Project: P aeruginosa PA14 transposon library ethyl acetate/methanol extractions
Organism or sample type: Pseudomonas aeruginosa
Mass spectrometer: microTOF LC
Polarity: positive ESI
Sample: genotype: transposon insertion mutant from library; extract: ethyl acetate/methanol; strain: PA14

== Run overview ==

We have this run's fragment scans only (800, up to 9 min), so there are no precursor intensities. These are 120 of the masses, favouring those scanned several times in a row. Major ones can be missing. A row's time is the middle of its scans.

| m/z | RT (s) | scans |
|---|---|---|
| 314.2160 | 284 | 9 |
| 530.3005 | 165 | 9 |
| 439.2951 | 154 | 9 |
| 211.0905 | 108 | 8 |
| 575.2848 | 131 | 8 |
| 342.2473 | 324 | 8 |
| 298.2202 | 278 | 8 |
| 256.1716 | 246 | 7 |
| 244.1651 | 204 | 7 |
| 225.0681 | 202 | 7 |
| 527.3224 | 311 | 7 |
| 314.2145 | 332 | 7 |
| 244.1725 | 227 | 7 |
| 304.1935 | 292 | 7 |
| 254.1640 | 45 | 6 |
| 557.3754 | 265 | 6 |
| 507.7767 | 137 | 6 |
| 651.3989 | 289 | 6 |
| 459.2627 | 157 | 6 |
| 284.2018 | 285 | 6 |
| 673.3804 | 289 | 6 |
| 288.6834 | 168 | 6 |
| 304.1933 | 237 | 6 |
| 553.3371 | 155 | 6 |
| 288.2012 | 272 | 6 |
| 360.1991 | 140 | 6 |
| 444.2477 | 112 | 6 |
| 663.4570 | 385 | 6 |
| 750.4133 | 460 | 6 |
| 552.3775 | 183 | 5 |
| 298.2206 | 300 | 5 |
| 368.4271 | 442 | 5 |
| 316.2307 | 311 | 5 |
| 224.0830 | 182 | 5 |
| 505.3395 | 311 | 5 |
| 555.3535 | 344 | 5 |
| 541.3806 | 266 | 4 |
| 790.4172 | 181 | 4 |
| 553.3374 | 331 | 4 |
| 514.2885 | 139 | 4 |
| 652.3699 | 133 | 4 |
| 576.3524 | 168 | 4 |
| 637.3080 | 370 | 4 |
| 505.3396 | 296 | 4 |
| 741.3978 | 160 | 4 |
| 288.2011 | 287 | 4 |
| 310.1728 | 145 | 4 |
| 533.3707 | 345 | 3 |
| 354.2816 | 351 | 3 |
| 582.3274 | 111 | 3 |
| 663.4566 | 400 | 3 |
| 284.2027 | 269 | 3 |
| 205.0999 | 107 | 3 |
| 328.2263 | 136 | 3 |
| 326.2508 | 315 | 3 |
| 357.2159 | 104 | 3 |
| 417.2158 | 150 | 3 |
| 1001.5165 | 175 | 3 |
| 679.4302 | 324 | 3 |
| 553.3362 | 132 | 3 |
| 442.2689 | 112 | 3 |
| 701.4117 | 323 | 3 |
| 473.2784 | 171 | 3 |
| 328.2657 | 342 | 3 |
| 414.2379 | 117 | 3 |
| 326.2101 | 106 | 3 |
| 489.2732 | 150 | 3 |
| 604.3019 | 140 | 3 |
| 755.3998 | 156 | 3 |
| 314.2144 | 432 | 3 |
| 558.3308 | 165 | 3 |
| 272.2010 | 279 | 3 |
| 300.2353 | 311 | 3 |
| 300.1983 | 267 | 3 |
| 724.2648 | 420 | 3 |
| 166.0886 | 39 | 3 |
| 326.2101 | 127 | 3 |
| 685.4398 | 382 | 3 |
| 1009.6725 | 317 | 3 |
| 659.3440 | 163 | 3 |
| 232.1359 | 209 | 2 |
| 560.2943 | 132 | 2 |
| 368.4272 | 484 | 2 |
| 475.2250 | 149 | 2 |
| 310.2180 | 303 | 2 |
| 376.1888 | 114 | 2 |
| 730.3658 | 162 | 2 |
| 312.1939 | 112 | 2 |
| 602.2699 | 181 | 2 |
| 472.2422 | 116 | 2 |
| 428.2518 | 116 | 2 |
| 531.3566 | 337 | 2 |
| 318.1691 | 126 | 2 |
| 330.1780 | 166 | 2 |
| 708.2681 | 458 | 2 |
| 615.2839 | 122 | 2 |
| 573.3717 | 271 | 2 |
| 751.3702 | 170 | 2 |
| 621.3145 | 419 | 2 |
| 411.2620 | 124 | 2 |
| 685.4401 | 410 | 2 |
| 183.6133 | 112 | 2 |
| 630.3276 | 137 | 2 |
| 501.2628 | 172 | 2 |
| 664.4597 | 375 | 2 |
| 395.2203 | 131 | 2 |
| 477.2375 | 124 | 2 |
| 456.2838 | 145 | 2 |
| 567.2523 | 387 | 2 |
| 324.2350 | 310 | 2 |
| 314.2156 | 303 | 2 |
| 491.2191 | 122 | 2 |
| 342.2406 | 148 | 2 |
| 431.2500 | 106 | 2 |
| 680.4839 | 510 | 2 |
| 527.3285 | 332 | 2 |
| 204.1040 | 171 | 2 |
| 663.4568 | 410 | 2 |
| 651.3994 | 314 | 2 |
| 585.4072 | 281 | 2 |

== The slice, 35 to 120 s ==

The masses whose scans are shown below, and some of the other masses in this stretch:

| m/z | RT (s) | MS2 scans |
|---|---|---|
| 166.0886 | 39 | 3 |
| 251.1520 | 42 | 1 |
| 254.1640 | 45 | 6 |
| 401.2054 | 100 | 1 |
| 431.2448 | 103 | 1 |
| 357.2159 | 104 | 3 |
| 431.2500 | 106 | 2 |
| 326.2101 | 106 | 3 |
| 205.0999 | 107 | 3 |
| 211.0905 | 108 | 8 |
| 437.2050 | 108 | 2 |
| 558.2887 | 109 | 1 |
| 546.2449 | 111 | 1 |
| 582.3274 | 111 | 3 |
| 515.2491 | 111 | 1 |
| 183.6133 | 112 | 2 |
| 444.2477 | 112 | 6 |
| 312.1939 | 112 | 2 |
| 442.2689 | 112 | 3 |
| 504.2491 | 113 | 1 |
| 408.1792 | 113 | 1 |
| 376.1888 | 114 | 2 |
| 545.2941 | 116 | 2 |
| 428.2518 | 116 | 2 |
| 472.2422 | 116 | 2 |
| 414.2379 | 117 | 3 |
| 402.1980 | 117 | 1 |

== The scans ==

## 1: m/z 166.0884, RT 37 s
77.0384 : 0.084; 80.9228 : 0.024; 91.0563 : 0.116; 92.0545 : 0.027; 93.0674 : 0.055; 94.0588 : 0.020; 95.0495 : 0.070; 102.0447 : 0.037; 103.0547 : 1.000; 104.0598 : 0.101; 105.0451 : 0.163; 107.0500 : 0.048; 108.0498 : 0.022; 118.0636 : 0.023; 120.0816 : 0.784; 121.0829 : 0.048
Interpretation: [M+H]+ of C9H11NO2; best candidate, uncertain: Phenylalanine, NC(Cc1ccccc1)C(=O)O. A better scan would help confirm this. Confidence 0.59.
Structure candidates for C9H11NO2 [M+H]+, most likely first:
- Phenylalanine, NC(Cc1ccccc1)C(=O)O: 59%
- not listed: 41%
Peaks:
- 120.0816: C8H10N+
- 103.0547: C8H7+
- 95.0495: C6H7O+
- 77.0384: C6H5+

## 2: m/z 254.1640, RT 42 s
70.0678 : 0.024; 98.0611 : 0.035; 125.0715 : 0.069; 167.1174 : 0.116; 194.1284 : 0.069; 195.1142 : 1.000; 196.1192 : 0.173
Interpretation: Likely formula C11H19N5O2 ([M+H]+, ion C11H20N5O2+). A better scan would help confirm this. Confidence 0.71.
Structure candidates for C11H19N5O2 [M+H]+, most likely first:
- Verpacamide A, NC(N)=NCCCC1NC(=O)C2CCCN2C1=O: 34%
- not listed: 66%
Peaks:
- 195.1142: C10H15N2O2+
- 194.1284: C10H16N3O+
- 167.1174: C9H15N2O+
- 125.0715: C6H9N2O+

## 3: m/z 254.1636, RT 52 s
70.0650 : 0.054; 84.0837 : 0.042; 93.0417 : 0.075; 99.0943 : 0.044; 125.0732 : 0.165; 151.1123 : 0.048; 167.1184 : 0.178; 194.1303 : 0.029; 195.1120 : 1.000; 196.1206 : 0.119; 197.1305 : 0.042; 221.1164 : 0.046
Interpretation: Tentatively Verpacamide A, NC(N)=NCCCC1NC(=O)C2CCCN2C1=O or a related isomer (C11H19N5O2, [M+H]+). Confidence 0.66. Class: Carboxylic acids and derivatives.
Peaks:
- 197.1305: C10H17N2O2+
- 195.1120: C10H15N2O2+
- 167.1184: C9H15N2O+
- 70.0650: C4H8N+

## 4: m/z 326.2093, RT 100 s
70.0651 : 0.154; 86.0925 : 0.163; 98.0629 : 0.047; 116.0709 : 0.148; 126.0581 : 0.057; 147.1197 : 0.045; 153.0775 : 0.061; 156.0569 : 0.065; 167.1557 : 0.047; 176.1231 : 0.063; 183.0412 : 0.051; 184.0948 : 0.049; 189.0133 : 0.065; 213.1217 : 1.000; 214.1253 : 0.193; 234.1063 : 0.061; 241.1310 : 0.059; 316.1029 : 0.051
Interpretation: Tentatively Ile-Pro-Pro, CCC(C)C(N)C(=O)N1CCCC1C(=O)N1CCCC1C(=O)O or a related isomer (C16H27N3O4, [M+H]+). Confidence 0.52.
Structure candidates for C16H27N3O4 [M+H]+, most likely first:
- Ile-Pro-Pro, CCC(C)C(N)C(=O)N1CCCC1C(=O)N1CCCC1C(=O)O: 34%
- Leu-Pro-Pro, CC(C)CC(N)C(=O)N1CCCC1C(=O)N1CCCC1C(=O)O: 30%
- not listed: 36%
Peaks:
- 213.1217: C10H17N2O3+
- 184.0948: C9H14NO3+
- 183.0412: C7H7N2O4+
- 167.1557: C10H19N2+
- 116.0709: C5H10NO2+
- 70.0651: C4H8N+

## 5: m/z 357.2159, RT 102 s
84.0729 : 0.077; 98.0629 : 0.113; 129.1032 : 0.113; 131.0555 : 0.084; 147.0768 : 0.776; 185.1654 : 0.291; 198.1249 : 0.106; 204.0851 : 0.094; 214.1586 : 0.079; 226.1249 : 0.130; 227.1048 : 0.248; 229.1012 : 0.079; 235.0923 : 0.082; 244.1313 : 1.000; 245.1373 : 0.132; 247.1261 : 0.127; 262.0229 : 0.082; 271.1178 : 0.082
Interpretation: Likely formula C16H28N4O5 ([M+H]+, ion C16H29N4O5+). A better scan would help confirm this. Confidence 0.92.
Structure candidates for C16H28N4O5 [M+H]+, most likely first:
- Ile-Pro-Gln, CCC(C)C(N)C(=O)N1CCCC1C(=O)NC(CCC(N)=O)C(=O)O: 11%
- Leu-Pro-Gln, CC(C)CC(N)C(=O)N1CCCC1C(=O)NC(CCC(N)=O)C(=O)O: 7%
- not listed: 82%
Peaks:
- 247.1261: C10H19N2O5+
- 226.1249: C15H16NO+
- 214.1586: C15H20N+
- 185.1654: C10H21N2O+
- 147.0768: C5H11N2O3+
- 129.1032: C6H13N2O+

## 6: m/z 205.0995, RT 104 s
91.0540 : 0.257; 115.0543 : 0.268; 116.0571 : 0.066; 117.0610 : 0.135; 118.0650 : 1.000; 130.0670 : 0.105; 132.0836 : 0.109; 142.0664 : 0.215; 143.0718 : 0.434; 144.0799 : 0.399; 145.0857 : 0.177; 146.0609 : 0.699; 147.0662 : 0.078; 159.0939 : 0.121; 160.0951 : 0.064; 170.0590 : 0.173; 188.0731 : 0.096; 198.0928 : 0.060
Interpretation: Likely Tryptophan, NC(Cc1c[nH]c2ccccc12)C(=O)O (C11H12N2O2, [M+H]+). Confidence 0.71. Class: Indoles and derivatives.
Structure candidates for C11H12N2O2 [M+H]+, most likely first:
- Tryptophan, NC(Cc1c[nH]c2ccccc12)C(=O)O: 71%
- not listed: 29%
Peaks:
- 170.0590: C11H8NO+
- 146.0609: C9H8NO+
- 144.0799: C10H10N+
- 142.0664: C10H8N+
- 118.0650: C8H8N+ (*c1c[nH]c2ccccc12)
- 115.0543: C9H7+
- 91.0540: C7H7+

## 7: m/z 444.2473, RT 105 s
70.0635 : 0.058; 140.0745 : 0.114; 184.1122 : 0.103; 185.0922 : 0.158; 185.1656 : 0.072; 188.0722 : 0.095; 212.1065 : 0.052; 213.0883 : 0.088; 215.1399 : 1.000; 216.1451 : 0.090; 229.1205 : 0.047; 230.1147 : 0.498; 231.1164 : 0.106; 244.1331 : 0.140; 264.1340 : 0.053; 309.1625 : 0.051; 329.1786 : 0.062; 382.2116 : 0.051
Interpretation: Likely formula C19H33N5O7 ([M+H]+, ion C19H34N5O7+). Confidence 0.88.
Structure candidates for C19H33N5O7 [M+H]+, most likely first:
- CC(C)C(NC(=O)C1CCCN1C(=O)C(NC(=O)C(N)CCC(N)=O)C(C)O)C(=O)O (in silico): 14%
- CC(C)C(NC(=O)C1CCCN1C(=O)C(CCC(N)=O)NC(=O)C(N)C(C)O)C(=O)O (in silico): 3%
- not listed: 83%
Peaks:
- 382.2116: C17H28N5O5+
- 329.1786: C14H25N4O5+
- 309.1625: C12H25N2O7+
- 264.1340: C13H18N3O3+
- 244.1331: C15H18NO2+
- 230.1147: C9H16N3O4+
- 215.1399: C10H19N2O3+
- 213.0883: C9H13N2O4+
- 212.1065: C14H14NO+
- 188.0722: C11H10NO2+
- 185.1656: C10H21N2O+
- 185.0922: C8H13N2O3+
- 184.1122: C13H14N+
- 70.0635: C4H8N+

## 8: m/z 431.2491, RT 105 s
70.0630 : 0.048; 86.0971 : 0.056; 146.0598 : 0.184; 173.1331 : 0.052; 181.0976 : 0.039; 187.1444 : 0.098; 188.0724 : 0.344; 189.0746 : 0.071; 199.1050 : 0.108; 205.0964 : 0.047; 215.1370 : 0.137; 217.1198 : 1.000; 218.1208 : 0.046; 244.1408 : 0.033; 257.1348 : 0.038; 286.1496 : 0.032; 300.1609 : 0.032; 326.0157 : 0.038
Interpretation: Likely formula C19H34N4O7 ([M+H]+, ion C19H35N4O7+). Confidence 0.87. Class: Polypeptides. A better scan would help confirm this.
Peaks:
- 215.1370: C10H19N2O3+
- 205.0964: C11H13N2O2+
- 199.1050: C4H15N4O5+
- 188.0724: C11H10NO2+
- 187.1444: C9H19N2O2+
- 173.1331: C13H17+
- 146.0598: C9H8NO+
- 86.0971: C5H12N+

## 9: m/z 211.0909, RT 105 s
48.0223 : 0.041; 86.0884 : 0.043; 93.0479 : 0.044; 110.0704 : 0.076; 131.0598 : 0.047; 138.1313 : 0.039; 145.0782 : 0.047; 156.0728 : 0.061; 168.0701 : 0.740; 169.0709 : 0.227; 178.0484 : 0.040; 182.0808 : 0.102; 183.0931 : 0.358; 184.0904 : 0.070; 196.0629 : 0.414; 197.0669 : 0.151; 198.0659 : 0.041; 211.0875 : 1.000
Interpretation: Ion formula probably C10H15N2OS+. This ion alone may not settle the call. Confidence 0.89.
Peaks:
- 211.0875: C10H15N2OS+ (precursor)
- 183.0931: C9H15N2S+
- 145.0782: C6H13N2S+
- 131.0598: C8H7N2+
- 93.0479: C2H9N2S+

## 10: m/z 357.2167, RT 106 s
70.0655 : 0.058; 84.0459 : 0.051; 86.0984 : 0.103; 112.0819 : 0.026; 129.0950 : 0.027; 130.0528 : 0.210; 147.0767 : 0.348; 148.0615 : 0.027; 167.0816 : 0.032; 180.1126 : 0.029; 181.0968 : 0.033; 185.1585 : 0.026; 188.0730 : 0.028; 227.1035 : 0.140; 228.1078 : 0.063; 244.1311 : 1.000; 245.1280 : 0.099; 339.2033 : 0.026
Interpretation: Tentatively Ile-Pro-Gln, CCC(C)C(N)C(=O)N1CCCC1C(=O)NC(CCC(N)=O)C(=O)O or a related isomer (C16H28N4O5, [M+H]+). Confidence 0.52.
Structure candidates for C16H28N4O5 [M+H]+, most likely first:
- Ile-Pro-Gln, CCC(C)C(N)C(=O)N1CCCC1C(=O)NC(CCC(N)=O)C(=O)O: 38%
- Leu-Pro-Gln, CC(C)CC(N)C(=O)N1CCCC1C(=O)NC(CCC(N)=O)C(=O)O: 20%
- not listed: 42%
Peaks:
- 245.1280: C14H17N2O2+
- 227.1035: C10H15N2O4+
- 147.0767: C5H11N2O3+
- 84.0459: C4H6NO+
- 70.0655: C4H8N+

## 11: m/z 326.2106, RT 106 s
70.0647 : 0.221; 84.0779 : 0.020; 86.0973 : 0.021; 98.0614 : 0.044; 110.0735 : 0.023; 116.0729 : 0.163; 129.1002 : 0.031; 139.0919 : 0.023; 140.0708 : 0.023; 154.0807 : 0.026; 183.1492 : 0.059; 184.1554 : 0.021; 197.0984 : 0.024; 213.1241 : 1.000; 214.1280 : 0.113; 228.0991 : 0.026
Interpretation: Tentatively Ile-Pro-Pro, CCC(C)C(N)C(=O)N1CCCC1C(=O)N1CCCC1C(=O)O or a related isomer (C16H27N3O4, [M+H]+). Confidence 0.52. Class: Polypeptides.
Structure candidates for C16H27N3O4 [M+H]+, most likely first:
- Ile-Pro-Pro, CCC(C)C(N)C(=O)N1CCCC1C(=O)N1CCCC1C(=O)O: 34%
- Leu-Pro-Pro, CC(C)CC(N)C(=O)N1CCCC1C(=O)N1CCCC1C(=O)O: 30%
- not listed: 36%
Peaks:
- 213.1241: C10H17N2O3+
- 183.1492: C10H19N2O+
- 98.0614: C5H8NO+
- 70.0647: C4H8N+

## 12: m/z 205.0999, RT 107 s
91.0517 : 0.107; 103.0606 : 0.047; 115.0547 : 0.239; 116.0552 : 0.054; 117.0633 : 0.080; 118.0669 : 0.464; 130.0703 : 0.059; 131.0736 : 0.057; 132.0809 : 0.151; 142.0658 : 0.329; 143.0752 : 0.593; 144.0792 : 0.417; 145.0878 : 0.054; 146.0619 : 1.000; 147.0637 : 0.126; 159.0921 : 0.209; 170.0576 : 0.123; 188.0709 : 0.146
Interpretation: Likely Tryptophan, NC(Cc1c[nH]c2ccccc12)C(=O)O (C11H12N2O2, [M+H]+). Confidence 0.71. Class: Indoles and derivatives.
Structure candidates for C11H12N2O2 [M+H]+, most likely first:
- Tryptophan, NC(Cc1c[nH]c2ccccc12)C(=O)O: 71%
- not listed: 29%
Peaks:
- 188.0709: C11H10NO2+
- 159.0921: C10H11N2+ tryptophan immonium
- 146.0619: C9H8NO+
- 144.0792: C10H10N+
- 142.0658: C10H8N+
- 132.0809: C9H10N+ (*Cc1c[nH]c2ccccc12)
- 118.0669: C8H8N+ (*c1c[nH]c2ccccc12)
- 115.0547: C9H7+
- 91.0517: C2H7N2O2+

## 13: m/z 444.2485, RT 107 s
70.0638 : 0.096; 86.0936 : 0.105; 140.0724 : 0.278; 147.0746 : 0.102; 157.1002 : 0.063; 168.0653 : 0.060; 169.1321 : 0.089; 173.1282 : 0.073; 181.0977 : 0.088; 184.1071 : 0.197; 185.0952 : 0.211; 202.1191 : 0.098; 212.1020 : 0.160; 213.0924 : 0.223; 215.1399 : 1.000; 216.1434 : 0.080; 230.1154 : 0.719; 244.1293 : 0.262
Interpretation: Likely formula C19H33N5O7 ([M+H]+, ion C19H34N5O7+). Confidence 0.90.
Structure candidates for C19H33N5O7 [M+H]+, most likely first:
- CC(C)C(NC(=O)C1CCCN1C(=O)C(NC(=O)C(N)CCC(N)=O)C(C)O)C(=O)O (in silico): 14%
- CC(C)C(NC(=O)C1CCCN1C(=O)C(CCC(N)=O)NC(=O)C(N)C(C)O)C(=O)O (in silico): 3%
- not listed: 83%
Peaks:
- 244.1293: C10H18N3O4+
- 215.1399: C10H19N2O3+
- 213.0924: C14H13O2+
- 212.1020: C9H14N3O3+
- 202.1191: C8H16N3O3+
- 185.0952: C13H13O+
- 184.1071: C8H14N3O2+
- 181.0977: C9H13N2O2+
- 173.1282: C8H17N2O2+
- 168.0653: C8H10NO3+
- 157.1002: C12H13+
- 140.0724: C7H10NO2+
- 70.0638: C4H8N+

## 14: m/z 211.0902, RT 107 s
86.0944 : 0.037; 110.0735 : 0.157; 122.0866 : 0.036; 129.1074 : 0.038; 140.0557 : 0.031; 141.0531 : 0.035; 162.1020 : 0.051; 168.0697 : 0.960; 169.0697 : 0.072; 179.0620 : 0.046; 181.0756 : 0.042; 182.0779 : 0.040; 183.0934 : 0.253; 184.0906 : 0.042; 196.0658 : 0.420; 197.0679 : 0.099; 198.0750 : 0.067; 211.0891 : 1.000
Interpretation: Likely Pyocyanin, C[n+]1c2ccccc2nc2c([O-])cccc21 (C13H10N2O, [M+H]+). Confidence 0.88. Class: Diazanaphthalenes.
Structure candidates for C13H10N2O [M+H]+, most likely first:
- Pyocyanin, C[n+]1c2ccccc2nc2c([O-])cccc21: 88%
- not listed: 12%
Peaks:
- 211.0891: C13H11N2O+ (precursor)
- 183.0934: C12H11N2+
- 181.0756: C12H9N2+
- 179.0620: C12H7N2+

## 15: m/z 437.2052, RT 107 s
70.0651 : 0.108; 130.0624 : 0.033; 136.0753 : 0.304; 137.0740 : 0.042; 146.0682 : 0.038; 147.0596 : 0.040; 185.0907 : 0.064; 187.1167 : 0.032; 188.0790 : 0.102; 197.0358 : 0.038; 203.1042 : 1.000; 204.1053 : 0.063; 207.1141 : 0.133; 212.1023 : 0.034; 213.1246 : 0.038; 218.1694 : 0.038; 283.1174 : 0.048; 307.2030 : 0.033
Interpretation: Likely formula C20H28N4O7 ([M+H]+, ion C20H29N4O7+). Confidence 0.89.
Structure candidates for C20H28N4O7 [M+H]+, most likely first:
- CC(N)C(=O)NC(Cc1ccc(O)cc1)C(=O)N1CCCC1C(=O)NC(CO)C(=O)O (in silico): 21%
- not listed: 79%
Peaks:
- 283.1174: C14H19O6+
- 207.1141: C11H15N2O2+
- 185.0907: C8H13N2O3+
- 136.0753: C8H10NO+
- 70.0651: C4H8N+

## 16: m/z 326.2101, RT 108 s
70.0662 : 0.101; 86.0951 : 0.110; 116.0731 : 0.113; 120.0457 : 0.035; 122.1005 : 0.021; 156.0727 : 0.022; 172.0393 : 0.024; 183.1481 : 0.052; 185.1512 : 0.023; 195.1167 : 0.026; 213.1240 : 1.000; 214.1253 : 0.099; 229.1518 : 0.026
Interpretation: Tentatively Ile-Pro-Pro, CCC(C)C(N)C(=O)N1CCCC1C(=O)N1CCCC1C(=O)O or a related isomer (C16H27N3O4, [M+H]+). Confidence 0.51. Class: Polypeptides.
Structure candidates for C16H27N3O4 [M+H]+, most likely first:
- Ile-Pro-Pro, CCC(C)C(N)C(=O)N1CCCC1C(=O)N1CCCC1C(=O)O: 32%
- Leu-Pro-Pro, CC(C)CC(N)C(=O)N1CCCC1C(=O)N1CCCC1C(=O)O: 26%
- not listed: 42%
Peaks:
- 213.1240: C10H17N2O3+
- 183.1481: C10H19N2O+
- 86.0951: C5H12N+
- 70.0662: C4H8N+

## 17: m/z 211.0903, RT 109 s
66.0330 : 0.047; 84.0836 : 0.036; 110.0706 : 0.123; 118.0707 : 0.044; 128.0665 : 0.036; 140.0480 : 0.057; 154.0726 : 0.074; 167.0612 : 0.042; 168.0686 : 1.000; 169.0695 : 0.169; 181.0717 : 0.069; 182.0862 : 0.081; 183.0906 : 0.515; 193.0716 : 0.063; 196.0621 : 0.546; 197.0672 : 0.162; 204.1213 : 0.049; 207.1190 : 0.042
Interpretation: Likely Pyocyanin, C[n+]1c2ccccc2nc2c([O-])cccc21 (C13H10N2O, [M+H]+). Confidence 0.87. Class: Diazanaphthalenes.
Structure candidates for C13H10N2O [M+H]+, most likely first:
- Pyocyanin, C[n+]1c2ccccc2nc2c([O-])cccc21: 87%
- not listed: 13%
Peaks:
- 183.0906: C12H11N2+
- 167.0612: C11H7N2+
- 140.0480: C10H6N+
- 66.0330: C4H4N+

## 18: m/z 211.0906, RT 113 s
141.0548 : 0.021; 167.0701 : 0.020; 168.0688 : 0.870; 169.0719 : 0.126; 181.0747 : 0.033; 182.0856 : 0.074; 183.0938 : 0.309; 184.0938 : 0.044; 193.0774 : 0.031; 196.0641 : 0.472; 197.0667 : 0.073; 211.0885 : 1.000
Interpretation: Ion formula C10H15N2OS+; adduct and structure open. This ion alone may not settle the call.

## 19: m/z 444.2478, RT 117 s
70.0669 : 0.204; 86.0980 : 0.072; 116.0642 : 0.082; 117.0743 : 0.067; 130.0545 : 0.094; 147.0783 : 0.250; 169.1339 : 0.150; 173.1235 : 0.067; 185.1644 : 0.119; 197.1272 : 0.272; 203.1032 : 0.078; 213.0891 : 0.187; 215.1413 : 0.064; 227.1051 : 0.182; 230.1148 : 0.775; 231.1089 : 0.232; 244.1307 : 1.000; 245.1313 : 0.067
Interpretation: Likely formula C19H33N5O7 ([M+H]+, ion C19H34N5O7+). Confidence 0.88.
Structure candidates for C19H33N5O7 [M+H]+, most likely first:
- CCC(C)C(NC(=O)C(N)CO)C(=O)N1CCCC1C(=O)NC(CCC(N)=O)C(=O)O (in silico): 9%
- CC(C)CC(NC(=O)C(N)CO)C(=O)N1CCCC1C(=O)NC(CCC(N)=O)C(=O)O (in silico): 6%
- not listed: 85%
Peaks:
- 231.1089: C8H15N4O4+
- 203.1032: C8H15N2O4+
- 197.1272: C10H17N2O2+
- 185.1644: C10H21N2O+
- 169.1339: C9H17N2O+
- 86.0980: C5H12N+
- 70.0669: C4H8N+

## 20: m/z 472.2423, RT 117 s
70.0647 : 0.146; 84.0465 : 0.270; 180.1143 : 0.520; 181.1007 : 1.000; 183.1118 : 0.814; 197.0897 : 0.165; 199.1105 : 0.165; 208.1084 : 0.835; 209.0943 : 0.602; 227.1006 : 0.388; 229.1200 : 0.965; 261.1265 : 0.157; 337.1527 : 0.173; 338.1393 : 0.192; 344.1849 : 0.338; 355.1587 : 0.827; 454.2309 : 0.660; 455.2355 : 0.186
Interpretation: Ion formula probably C20H34N5O8+. A better scan would help confirm this. Confidence 0.79.
Peaks:
- 454.2309: C20H32N5O7+
- 355.1587: C15H23N4O6+
- 337.1527: C15H21N4O5+
- 208.1084: C10H14N3O2+
- 199.1105: C14H15O+
- 183.1118: C9H15N2O2+
- 181.1007: C14H13+
- 180.1143: C9H14N3O+
- 70.0647: C4H8N+

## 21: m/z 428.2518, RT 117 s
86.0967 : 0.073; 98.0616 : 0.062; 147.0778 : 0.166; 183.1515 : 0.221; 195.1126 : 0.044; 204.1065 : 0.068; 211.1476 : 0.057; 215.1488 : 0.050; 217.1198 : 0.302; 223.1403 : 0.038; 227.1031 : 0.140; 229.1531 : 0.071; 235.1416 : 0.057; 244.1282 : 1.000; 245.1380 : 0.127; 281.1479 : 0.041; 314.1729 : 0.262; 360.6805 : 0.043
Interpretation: Likely formula C19H33N5O6 ([M+H]+, ion C19H34N5O6+). Confidence 0.93. Class: Polypeptides. A better scan would help confirm this.
Structure candidates for C19H33N5O6 [M+H]+, most likely first:
- CCC(C)C(NC(=O)C(C)N)C(=O)N1CCCC1C(=O)NC(CCC(N)=O)C(=O)O (in silico): 12%
- CC(C)CC(NC(=O)C(C)N)C(=O)N1CCCC1C(=O)NC(CCC(N)=O)C(=O)O (in silico): 8%
- not listed: 80%
Peaks:
- 314.1729: C14H24N3O5+
- 245.1380: C12H21O5+
- 244.1282: C10H18N3O4+
- 229.1531: C11H21N2O3+
- 227.1031: C10H15N2O4+
- 215.1488: C9H19N4O2+
- 211.1476: C16H19+
- 195.1126: C10H15N2O2+
- 147.0778: C5H11N2O3+
- 98.0616: C5H8NO+
- 86.0967: C5H12N+

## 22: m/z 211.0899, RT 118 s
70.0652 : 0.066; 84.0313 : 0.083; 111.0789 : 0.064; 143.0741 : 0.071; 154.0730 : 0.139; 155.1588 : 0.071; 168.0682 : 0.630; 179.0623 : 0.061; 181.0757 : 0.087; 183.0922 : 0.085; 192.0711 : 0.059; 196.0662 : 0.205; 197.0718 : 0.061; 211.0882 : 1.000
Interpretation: Ion formula probably C10H15N2OS+. This ion alone may not settle the call.

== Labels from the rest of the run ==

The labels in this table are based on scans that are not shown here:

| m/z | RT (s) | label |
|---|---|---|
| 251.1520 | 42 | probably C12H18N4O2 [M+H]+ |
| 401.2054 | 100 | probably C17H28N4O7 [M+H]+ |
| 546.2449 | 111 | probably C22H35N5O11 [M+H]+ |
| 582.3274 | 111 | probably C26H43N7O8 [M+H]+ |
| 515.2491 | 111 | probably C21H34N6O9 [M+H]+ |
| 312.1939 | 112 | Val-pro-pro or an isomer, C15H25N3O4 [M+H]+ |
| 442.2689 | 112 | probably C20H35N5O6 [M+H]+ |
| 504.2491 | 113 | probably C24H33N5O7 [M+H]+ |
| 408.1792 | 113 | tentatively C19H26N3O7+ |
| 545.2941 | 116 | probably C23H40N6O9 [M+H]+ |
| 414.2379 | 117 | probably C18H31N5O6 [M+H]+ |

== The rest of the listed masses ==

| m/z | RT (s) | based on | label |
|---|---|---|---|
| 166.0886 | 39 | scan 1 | tentatively Phenylalanine, C9H11NO2 [M+H]+ |
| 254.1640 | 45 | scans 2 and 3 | tentatively Verpacamide A or an isomer, C11H19N5O2 [M+H]+ |
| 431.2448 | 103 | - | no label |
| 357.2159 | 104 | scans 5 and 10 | tentatively Ile-Pro-Gln or an isomer, C16H28N4O5 [M+H]+ |
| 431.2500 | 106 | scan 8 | probably C19H34N4O7 [M+H]+ |
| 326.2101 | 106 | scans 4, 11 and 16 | tentatively Ile-Pro-Pro or an isomer, C16H27N3O4 [M+H]+ |
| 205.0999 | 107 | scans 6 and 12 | likely Tryptophan, C11H12N2O2 [M+H]+ |
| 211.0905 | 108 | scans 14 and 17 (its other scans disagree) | likely Pyocyanin, C13H10N2O [M+H]+ |
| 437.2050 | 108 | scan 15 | probably C20H28N4O7 [M+H]+ |
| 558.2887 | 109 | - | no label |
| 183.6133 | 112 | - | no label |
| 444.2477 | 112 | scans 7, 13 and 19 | probably C19H33N5O7 [M+H]+ |
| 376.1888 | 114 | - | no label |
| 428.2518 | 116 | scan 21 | probably C19H33N5O6 [M+H]+ |
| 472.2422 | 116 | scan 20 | tentatively C20H34N5O8+ |
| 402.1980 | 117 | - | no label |